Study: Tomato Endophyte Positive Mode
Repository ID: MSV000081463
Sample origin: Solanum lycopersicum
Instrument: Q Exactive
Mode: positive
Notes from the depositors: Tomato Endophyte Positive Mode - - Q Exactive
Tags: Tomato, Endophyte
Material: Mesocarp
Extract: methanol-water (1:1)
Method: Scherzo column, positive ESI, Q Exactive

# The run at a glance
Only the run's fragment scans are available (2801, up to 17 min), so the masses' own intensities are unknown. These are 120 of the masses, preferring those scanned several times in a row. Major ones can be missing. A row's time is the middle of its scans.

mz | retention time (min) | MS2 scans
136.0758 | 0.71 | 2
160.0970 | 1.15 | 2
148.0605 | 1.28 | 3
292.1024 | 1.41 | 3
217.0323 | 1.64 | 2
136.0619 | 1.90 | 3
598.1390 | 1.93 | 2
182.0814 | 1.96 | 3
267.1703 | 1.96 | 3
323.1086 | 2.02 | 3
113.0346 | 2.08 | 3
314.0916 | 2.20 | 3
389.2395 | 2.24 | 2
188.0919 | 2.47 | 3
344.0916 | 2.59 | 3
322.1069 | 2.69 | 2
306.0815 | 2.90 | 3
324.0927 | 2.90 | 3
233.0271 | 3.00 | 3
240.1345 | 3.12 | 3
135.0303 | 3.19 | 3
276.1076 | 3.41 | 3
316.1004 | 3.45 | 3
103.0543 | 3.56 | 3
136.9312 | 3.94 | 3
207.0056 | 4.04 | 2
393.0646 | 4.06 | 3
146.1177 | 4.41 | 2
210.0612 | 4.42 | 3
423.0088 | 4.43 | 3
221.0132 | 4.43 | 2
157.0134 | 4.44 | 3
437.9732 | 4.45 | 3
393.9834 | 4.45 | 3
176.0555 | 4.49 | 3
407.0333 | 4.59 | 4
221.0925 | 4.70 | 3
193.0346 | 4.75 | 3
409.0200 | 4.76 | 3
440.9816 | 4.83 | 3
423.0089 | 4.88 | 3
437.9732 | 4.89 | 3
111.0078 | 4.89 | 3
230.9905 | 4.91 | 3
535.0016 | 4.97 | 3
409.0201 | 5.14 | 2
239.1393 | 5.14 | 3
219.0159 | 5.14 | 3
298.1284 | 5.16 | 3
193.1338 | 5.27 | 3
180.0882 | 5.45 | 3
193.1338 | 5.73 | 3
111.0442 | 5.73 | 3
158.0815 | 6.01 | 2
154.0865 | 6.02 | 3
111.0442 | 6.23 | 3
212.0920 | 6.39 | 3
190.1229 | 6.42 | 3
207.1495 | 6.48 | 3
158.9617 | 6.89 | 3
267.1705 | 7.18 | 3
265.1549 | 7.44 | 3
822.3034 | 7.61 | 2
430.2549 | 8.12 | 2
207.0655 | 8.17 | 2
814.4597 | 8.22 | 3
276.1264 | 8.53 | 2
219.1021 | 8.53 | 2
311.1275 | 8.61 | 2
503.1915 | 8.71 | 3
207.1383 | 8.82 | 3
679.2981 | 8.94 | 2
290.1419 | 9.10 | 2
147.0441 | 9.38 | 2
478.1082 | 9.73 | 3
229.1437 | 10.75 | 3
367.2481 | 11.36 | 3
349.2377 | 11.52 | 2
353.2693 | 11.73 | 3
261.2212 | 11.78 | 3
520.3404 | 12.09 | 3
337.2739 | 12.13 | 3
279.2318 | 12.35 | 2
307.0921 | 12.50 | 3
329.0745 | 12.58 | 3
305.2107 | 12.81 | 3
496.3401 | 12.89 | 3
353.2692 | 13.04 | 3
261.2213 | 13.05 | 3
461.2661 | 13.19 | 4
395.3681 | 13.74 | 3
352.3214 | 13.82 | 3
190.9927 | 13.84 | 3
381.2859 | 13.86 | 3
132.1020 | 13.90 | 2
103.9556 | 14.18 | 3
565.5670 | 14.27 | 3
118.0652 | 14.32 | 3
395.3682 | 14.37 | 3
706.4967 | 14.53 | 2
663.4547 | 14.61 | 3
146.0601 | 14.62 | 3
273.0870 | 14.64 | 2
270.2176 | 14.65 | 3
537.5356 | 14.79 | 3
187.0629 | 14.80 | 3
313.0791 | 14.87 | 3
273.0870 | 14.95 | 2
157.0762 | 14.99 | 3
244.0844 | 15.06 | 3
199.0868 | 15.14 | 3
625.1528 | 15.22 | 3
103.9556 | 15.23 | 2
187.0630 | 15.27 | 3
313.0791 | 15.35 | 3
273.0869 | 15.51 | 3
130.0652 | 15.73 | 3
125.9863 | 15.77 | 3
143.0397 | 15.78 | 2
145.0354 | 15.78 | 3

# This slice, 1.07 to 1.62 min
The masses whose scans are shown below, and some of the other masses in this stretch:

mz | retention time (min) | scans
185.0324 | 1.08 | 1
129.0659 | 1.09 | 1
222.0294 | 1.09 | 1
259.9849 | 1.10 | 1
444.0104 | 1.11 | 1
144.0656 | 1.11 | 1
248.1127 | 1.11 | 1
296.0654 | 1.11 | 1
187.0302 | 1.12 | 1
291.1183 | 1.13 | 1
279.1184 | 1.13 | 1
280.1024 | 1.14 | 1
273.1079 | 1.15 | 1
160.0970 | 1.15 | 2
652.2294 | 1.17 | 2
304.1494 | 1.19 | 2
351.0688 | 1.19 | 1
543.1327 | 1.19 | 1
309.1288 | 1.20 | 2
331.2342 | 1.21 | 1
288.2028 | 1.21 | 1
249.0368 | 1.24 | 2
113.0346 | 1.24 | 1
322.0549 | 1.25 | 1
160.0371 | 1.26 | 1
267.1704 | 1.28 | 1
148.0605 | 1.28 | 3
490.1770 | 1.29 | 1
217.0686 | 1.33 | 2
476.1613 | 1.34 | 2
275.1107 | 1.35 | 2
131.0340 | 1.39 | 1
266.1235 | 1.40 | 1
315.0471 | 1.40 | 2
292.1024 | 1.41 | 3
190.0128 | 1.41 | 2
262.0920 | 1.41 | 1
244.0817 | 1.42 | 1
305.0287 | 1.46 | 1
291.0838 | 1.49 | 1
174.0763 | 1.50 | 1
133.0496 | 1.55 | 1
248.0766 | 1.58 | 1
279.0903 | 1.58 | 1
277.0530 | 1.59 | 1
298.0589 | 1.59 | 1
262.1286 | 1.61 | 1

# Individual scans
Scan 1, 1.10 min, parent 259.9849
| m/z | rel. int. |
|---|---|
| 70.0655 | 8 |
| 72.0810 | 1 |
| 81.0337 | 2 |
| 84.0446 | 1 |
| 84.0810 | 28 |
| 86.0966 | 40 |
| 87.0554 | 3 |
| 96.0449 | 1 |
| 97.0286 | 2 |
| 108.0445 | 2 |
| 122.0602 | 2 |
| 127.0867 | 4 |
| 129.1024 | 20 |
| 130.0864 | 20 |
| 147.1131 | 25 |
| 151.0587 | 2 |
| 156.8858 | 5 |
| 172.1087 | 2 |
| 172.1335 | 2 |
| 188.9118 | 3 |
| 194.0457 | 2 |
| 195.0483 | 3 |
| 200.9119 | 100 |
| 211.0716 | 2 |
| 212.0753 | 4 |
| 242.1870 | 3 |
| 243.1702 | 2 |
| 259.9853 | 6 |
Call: Losses from the precursor: C3H9N to 200.9119.

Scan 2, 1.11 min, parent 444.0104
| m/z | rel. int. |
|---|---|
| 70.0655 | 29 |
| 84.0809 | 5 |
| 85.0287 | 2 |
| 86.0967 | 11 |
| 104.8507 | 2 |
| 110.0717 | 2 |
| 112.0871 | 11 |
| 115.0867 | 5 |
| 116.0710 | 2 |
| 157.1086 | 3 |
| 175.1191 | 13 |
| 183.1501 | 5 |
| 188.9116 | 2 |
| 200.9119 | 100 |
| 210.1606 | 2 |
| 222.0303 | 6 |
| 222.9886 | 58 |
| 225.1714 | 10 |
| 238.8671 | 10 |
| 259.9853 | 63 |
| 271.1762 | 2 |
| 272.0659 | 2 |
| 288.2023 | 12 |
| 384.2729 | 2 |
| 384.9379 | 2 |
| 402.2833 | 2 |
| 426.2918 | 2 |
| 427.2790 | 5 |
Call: By mass alone: 115.0867 C5H11N2O+, 112.0871 C5H10N3+, 86.0967 C5H12N+, 84.0809 C5H10N+, 70.0655 C4H8N+.

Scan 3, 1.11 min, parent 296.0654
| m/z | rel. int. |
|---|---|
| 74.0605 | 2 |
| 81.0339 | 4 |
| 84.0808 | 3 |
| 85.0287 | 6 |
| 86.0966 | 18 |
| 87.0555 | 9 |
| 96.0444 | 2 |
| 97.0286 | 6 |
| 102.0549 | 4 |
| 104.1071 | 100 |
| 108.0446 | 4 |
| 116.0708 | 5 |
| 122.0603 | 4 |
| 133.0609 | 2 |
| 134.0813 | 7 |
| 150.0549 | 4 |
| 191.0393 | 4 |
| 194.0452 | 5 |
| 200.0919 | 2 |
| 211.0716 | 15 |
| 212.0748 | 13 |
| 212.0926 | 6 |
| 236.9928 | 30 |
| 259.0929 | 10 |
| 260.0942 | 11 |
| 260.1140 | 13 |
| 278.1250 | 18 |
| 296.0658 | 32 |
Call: Tentatively Glycero-3-phosphocholine, C[N+](C)(C)CCOP(=O)([O-])OCC(O)CO (C8H20NO6P, [M+K]+).
Peak formulas, by exact mass:
- 81.0339 C5H5O+
- 85.0287 C4H5O2+
- 86.0966 C5H12N+
- 97.0286 C5H5O2+
- 102.0549 C4H8NO2+
- 104.1071 C5H14NO+
- 108.0446 C6H6NO+
- 116.0708 C5H10NO2+
- 122.0603 C7H8NO+
- 134.0813 C5H12NO3+
- 236.9928 C5H11KO6P+ loss of C3H9N
- 296.0658 C8H20KNO6P+ (precursor)
Ranked candidates for C8H20NO6P [M+K]+:
- 56% Glycero-3-phosphocholine, C[N+](C)(C)CCOP(=O)([O-])OCC(O)CO
- 44% none of these

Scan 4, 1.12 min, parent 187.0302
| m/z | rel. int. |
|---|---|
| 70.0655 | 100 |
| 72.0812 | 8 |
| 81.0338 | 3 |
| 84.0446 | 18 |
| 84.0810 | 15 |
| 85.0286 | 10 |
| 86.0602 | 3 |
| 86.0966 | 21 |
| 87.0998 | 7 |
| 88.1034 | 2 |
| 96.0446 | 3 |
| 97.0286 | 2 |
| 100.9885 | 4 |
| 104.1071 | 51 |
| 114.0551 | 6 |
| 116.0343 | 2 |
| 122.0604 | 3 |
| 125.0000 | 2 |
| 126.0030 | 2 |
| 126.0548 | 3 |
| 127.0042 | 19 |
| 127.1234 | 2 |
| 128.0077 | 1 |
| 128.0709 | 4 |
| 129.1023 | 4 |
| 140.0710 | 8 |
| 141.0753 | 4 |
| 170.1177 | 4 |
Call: By mass alone: 114.0551 C5H8NO2+, 84.0446 C4H6NO+.

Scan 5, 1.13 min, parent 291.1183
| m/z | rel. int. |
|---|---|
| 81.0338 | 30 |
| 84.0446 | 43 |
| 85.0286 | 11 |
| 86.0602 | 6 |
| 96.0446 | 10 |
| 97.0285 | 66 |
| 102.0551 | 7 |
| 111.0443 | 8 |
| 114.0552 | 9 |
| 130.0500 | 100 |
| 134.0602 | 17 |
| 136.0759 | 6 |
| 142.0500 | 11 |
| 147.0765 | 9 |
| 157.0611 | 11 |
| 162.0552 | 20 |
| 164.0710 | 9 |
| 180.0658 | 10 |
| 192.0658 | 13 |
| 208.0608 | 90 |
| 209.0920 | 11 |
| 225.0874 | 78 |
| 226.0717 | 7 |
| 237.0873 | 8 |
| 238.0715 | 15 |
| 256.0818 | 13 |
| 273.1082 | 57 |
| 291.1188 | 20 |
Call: C11H19N2O7+; most likely C11H18N2O7 as [M+H]+. No structure assigned. Likely class: Carboxylic acids and derivatives.
Peak formulas, by exact mass:
- 81.0338 C5H5O+
- 84.0446 C4H6NO+
- 85.0286 C4H5O2+
- 86.0602 C4H8NO+
- 96.0446 C5H6NO+
- 97.0285 C5H5O2+
- 102.0551 C4H8NO2+
- 111.0443 C6H7O2+
- 114.0552 C5H8NO2+
- 130.0500 C5H8NO3+
- 134.0602 C8H8NO+
- 136.0759 C8H10NO+
- 142.0500 C6H8NO3+
- 147.0765 C5H11N2O3+
- 157.0611 C6H9N2O3+
- 162.0552 C9H8NO2+
- 164.0710 C9H10NO2+
- 180.0658 C9H10NO3+
- 192.0658 C10H10NO3+
- 208.0608 C10H10NO4+
- 209.0920 C10H13N2O3+
- 225.0874 C10H13N2O4+
- 226.0717 C10H12NO5+
- 237.0873 C11H13N2O4+ loss of 3 H2O
- 238.0715 C11H12NO5+ loss of 2 H2O + NH3
- 256.0818 C11H14NO6+ loss of H2O + NH3
- 273.1082 C11H17N2O6+ loss of H2O
- 291.1188 C11H19N2O7+ (precursor)
Ranked candidates:
- 25% Chrysopine, NC(=O)CCC1NCC2(OCC(O)C(O)C2O)OC1=O as [M+H]+
- 21% NC(=O)CCC(NCC(=O)C(O)C(O)C(O)CO)C(=O)O as [M+H-H2O]+
- 54% none of these

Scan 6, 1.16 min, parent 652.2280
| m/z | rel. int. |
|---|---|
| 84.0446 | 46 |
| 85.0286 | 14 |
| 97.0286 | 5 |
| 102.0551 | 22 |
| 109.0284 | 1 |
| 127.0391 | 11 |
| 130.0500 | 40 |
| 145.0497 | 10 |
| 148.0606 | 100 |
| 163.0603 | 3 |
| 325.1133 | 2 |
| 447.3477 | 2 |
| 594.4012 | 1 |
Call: By mass alone: 130.0500 C5H8NO3+, 127.0391 C6H7O3+, 102.0551 C4H8NO2+, 85.0286 C4H5O2+, 84.0446 C4H6NO+. Candidate ion formulas, none certain: C21H43NNaO20+ 0.08.

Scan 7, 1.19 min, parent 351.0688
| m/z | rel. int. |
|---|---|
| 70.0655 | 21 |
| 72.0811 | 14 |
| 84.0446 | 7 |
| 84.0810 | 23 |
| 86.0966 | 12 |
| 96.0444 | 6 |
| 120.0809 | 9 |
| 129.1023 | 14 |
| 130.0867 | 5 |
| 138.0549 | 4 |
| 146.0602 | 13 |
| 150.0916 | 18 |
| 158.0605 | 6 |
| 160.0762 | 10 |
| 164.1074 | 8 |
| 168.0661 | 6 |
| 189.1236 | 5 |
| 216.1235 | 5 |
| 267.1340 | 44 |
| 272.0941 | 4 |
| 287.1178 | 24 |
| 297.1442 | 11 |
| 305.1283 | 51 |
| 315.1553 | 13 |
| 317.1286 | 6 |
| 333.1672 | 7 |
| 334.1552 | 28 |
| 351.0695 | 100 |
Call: By mass alone: 168.0661 C8H10NO3+, 150.0916 C9H12NO+, 130.0867 C6H12NO2+, 129.1023 C6H13N2O+, 120.0809 C8H10N+, 96.0444 C5H6NO+, 86.0966 C5H12N+, 84.0810 C5H10N+, 84.0446 C4H6NO+, 72.0811 C4H10N+, 70.0655 C4H8N+.

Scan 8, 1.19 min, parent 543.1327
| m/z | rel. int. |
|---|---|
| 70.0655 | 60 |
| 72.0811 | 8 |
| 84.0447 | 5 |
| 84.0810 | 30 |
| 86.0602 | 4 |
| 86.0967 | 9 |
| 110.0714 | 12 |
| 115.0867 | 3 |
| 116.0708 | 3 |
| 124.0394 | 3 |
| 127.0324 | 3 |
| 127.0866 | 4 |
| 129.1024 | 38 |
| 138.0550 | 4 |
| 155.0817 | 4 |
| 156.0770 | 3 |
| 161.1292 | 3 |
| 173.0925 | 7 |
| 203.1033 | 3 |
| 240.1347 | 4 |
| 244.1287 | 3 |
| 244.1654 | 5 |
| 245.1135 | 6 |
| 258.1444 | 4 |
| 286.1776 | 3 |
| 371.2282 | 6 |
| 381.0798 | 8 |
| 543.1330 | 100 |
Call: Losses from the precursor: C6H10O5 to 381.0798. By mass alone: 173.0925 C7H13N2O3+, 156.0770 C6H10N3O2+, 155.0817 C7H11N2O2+, 138.0550 C7H8NO2+, 129.1024 C6H13N2O+, 127.0866 C6H11N2O+, 124.0394 C6H6NO2+, 116.0708 C5H10NO2+, 110.0714 C5H8N3+, 86.0967 C5H12N+, 86.0602 C4H8NO+, 84.0810 C5H10N+, 84.0447 C4H6NO+, 72.0811 C4H10N+, 70.0655 C4H8N+. Candidate ion formulas, none certain: C17H28N4O14P+ 0.22.

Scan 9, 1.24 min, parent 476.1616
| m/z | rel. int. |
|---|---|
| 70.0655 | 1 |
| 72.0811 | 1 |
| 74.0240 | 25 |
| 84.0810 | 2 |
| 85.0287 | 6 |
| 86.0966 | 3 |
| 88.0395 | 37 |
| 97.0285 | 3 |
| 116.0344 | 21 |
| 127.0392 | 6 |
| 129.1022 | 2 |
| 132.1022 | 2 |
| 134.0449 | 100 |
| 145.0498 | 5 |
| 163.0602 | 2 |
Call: By mass alone: 127.0392 C6H7O3+, 116.0344 C4H6NO3+, 88.0395 C3H6NO2+, 85.0287 C4H5O2+, 74.0240 C2H4NO2+.

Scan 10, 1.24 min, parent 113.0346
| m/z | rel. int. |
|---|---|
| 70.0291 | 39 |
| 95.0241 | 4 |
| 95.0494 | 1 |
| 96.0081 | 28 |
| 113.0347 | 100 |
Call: [M+H]+ of C4H4N2O2, probably Uracil, O=c1cc[nH]c(=O)[nH]1. Likely class: Diazines.
Peak formulas, by exact mass:
- 70.0291 C3H4NO+ loss of HNCO
- 95.0241 C4H3N2O+ loss of H2O
- 96.0081 C4H2NO2+ loss of NH3
- 113.0347 C4H5N2O2+ (precursor)
Ranked candidates for C4H4N2O2 [M+H]+:
- 80% Uracil, O=c1cc[nH]c(=O)[nH]1
- 20% none of these

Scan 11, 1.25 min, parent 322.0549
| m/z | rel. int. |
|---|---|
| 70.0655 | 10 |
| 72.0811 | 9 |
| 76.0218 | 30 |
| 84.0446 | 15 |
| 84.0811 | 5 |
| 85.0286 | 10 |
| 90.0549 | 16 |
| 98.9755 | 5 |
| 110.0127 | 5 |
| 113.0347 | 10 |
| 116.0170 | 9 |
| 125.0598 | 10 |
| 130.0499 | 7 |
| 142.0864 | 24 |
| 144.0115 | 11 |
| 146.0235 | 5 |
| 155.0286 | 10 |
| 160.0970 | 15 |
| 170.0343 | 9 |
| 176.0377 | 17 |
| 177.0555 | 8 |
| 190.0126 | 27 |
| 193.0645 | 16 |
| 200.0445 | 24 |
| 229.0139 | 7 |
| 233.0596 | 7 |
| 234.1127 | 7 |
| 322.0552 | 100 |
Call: Tentative composition C10H13KN5O5+. This ion alone may not settle the call.
Peak formulas, by exact mass:
- 70.0655 C4H8N+
- 72.0811 C4H10N+
- 84.0446 C4H6NO+
- 84.0811 C5H10N+
- 85.0286 C4H5O2+
- 90.0549 C3H8NO2+
- 113.0347 C4H5N2O2+
- 125.0598 C7H9O2+
- 142.0864 C7H12NO2+
- 190.0126 C5H5KN5O+
- 322.0552 C10H13KN5O5+ (precursor)

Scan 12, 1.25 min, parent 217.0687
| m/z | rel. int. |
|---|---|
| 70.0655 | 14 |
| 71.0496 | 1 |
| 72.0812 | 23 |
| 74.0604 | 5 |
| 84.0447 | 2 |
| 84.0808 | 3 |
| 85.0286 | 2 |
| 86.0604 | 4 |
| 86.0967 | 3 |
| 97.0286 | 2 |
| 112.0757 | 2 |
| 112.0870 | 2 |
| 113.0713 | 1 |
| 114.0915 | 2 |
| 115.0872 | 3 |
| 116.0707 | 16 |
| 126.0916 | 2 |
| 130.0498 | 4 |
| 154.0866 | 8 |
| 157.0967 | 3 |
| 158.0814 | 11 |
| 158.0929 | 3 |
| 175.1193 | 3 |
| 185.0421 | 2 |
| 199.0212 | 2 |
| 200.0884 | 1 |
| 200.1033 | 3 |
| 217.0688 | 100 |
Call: By mass alone: 113.0713 C5H9N2O+, 112.0757 C6H10NO+, 86.0604 C4H8NO+, 84.0447 C4H6NO+, 74.0604 C3H8NO+, 70.0655 C4H8N+.

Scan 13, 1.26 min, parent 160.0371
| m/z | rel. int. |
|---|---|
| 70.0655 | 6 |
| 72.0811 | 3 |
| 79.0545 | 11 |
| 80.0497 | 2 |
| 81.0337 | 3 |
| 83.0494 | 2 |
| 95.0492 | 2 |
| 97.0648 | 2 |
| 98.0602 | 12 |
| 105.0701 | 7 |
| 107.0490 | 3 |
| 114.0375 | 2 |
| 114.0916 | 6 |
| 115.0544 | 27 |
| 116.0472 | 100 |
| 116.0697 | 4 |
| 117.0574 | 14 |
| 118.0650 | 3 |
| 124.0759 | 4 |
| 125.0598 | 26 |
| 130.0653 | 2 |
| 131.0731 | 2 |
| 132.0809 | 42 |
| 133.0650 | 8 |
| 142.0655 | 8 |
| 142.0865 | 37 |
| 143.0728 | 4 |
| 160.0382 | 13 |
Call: C7H7NNaO2+; most likely C7H7NO2 as [M+Na]+. No structure assigned.

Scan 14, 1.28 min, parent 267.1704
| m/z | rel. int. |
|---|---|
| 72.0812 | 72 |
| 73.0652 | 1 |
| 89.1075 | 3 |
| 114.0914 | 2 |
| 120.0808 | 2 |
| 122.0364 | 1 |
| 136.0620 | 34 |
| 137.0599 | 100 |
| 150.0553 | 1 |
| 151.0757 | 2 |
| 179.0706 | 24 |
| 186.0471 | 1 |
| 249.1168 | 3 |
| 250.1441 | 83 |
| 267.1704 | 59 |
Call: Tentatively COc1cc(CCC(=O)NCCCCN)ccc1O or a related isomer (C14H22N2O3, [M+H]+). Likely class: Phenols.
Peak formulas, by exact mass:
- 72.0812 C4H10N+
- 137.0599 C8H9O2+
- 179.0706 C10H11O3+ loss of C4H12N2
- 250.1441 C14H20NO3+ loss of NH3
- 267.1704 C14H23N2O3+ (precursor)
Ranked candidates for C14H22N2O3 [M+H]+:
- 45% COc1cc(CCC(=O)NCCCCN)ccc1O
- 55% none of these

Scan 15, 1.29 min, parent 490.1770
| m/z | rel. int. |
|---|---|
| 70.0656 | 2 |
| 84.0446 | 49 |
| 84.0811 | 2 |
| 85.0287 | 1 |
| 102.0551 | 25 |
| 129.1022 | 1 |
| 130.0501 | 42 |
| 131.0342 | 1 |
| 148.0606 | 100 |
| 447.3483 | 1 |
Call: Likely magnesium adduct ion: MgC17H30N4O11+.

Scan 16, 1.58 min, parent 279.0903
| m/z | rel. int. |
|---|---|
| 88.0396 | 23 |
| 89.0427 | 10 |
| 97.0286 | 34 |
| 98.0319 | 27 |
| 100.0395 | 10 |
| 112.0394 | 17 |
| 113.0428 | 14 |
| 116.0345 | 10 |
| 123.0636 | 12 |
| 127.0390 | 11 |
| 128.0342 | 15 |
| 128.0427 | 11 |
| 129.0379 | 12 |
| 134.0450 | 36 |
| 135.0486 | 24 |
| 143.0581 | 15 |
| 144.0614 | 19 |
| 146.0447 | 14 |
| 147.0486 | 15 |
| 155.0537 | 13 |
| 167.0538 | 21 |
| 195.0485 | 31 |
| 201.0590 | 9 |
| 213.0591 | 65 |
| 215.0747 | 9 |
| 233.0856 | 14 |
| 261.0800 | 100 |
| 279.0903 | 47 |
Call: Tentative composition C10H16NO8+. The selected precursor is its M+1 isotope peak.

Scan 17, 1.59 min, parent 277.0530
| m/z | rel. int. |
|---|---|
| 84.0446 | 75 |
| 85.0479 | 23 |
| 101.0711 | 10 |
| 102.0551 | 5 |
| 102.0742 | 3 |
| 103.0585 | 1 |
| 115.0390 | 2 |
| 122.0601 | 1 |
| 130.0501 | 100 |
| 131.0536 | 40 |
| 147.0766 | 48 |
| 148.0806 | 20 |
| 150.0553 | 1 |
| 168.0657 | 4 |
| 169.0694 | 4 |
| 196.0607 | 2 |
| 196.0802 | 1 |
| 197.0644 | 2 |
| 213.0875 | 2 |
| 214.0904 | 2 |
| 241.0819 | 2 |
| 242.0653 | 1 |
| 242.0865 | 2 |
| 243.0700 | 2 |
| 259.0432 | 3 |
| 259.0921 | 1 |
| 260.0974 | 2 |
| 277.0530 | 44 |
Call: Composition C8H14NaO9+; not identified further. A better scan would help confirm this. Some main peaks are unassigned, so the spectrum may be mixed.

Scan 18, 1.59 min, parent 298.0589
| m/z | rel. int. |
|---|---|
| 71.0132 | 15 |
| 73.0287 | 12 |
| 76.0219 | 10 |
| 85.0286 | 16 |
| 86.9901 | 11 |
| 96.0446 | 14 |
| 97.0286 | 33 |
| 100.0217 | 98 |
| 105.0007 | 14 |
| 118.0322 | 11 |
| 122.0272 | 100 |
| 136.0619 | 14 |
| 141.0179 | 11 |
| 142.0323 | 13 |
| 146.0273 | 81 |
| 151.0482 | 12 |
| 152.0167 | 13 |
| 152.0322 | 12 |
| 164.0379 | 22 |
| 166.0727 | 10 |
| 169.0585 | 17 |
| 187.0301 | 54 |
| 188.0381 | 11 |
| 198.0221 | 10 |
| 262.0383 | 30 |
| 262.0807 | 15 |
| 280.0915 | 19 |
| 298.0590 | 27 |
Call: Tentative composition C9H16NO8S+.
Peak formulas, by exact mass:
- 71.0132 C3H3O2+
- 73.0287 C3H5O2+
- 76.0219 C2H6NS+
- 85.0286 C4H5O2+
- 86.9901 C3H3OS+
- 96.0446 C5H6NO+
- 97.0286 C5H5O2+
- 100.0217 C4H6NS+
- 105.0007 C3H5O2S+
- 118.0322 C4H8NOS+
- 122.0272 C3H8NO2S+
- 141.0179 C6H5O4+
- 142.0323 C6H8NOS+
- 146.0273 C5H8NO2S+
- 152.0167 C7H6NOS+
- 164.0379 C5H10NO3S+
- 187.0301 C7H9NO3S+•
- 188.0381 C7H10NO3S+
- 198.0221 C8H8NO3S+
- 262.0383 C9H12NO6S+ loss of 2 H2O
- 298.0590 C9H16NO8S+ (precursor)
Ranked candidates for C9H15NO8S [M+H]+:
- 8% O=C(O)C(CS)NC1OC(C(=O)O)C(O)C(O)C1O (in silico)
- 3% O=C(O)C(CS)NC(=O)C1OC(O)C(O)C(O)C1O (in silico)
- 89% none of these

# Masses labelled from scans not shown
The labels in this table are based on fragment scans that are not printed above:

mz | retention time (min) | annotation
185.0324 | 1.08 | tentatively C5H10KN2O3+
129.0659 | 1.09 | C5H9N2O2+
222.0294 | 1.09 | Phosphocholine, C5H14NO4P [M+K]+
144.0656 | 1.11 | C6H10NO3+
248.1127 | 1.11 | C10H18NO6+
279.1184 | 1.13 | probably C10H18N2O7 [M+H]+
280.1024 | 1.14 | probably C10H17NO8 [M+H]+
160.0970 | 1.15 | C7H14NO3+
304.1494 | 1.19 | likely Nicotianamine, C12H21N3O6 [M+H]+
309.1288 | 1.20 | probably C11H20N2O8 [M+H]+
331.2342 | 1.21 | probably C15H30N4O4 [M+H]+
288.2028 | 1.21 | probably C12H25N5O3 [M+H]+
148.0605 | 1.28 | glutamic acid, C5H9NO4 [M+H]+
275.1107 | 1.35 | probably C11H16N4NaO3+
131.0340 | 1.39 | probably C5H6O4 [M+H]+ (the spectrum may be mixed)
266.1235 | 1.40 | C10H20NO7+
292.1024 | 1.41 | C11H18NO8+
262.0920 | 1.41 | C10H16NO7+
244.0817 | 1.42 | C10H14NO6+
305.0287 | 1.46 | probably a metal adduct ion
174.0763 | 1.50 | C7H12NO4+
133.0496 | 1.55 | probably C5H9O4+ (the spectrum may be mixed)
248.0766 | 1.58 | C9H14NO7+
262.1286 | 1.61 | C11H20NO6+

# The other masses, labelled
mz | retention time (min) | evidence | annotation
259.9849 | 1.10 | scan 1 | unknown
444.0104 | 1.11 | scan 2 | unknown
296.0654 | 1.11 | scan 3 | tentatively Glycero-3-phosphocholine, C8H20NO6P [M+K]+
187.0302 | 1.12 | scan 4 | unknown
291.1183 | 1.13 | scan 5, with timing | probably [M+H-H2O]+ of the molecule that gives 309.1288 (C11H20N2O8)
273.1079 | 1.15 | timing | probably [M+H-2H2O]+ of the molecule that gives 309.1288 (C11H20N2O8)
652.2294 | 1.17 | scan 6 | unknown
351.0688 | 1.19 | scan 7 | unknown
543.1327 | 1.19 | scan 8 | unknown
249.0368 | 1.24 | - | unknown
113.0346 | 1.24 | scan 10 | likely Uracil, C4H4N2O2 [M+H]+
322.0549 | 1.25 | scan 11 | tentatively C10H13KN5O5+
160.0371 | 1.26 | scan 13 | probably C7H7NO2 [M+Na]+
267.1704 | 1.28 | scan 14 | tentatively COc1cc(CCC(=O)NCCCCN)ccc1O or an isomer, C14H22N2O3 [M+H]+
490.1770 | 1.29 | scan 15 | probably a magnesium adduct ion
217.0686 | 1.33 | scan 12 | unknown
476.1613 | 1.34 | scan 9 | unknown
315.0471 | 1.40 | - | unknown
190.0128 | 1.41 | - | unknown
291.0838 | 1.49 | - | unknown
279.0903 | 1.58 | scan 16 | perhaps an isotope peak of C10H16NO8+
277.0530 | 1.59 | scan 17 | probably C8H14NaO9+ (the spectrum may be mixed)
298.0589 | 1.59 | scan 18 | tentatively C9H16NO8S+

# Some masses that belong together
- At 1.20 min, 3 masses probably come from one molecule, C11H20N2O8: 309.1288 [M+H]+, 291.1183 [M+H-H2O]+ and 273.1079 [M+H-2H2O]+.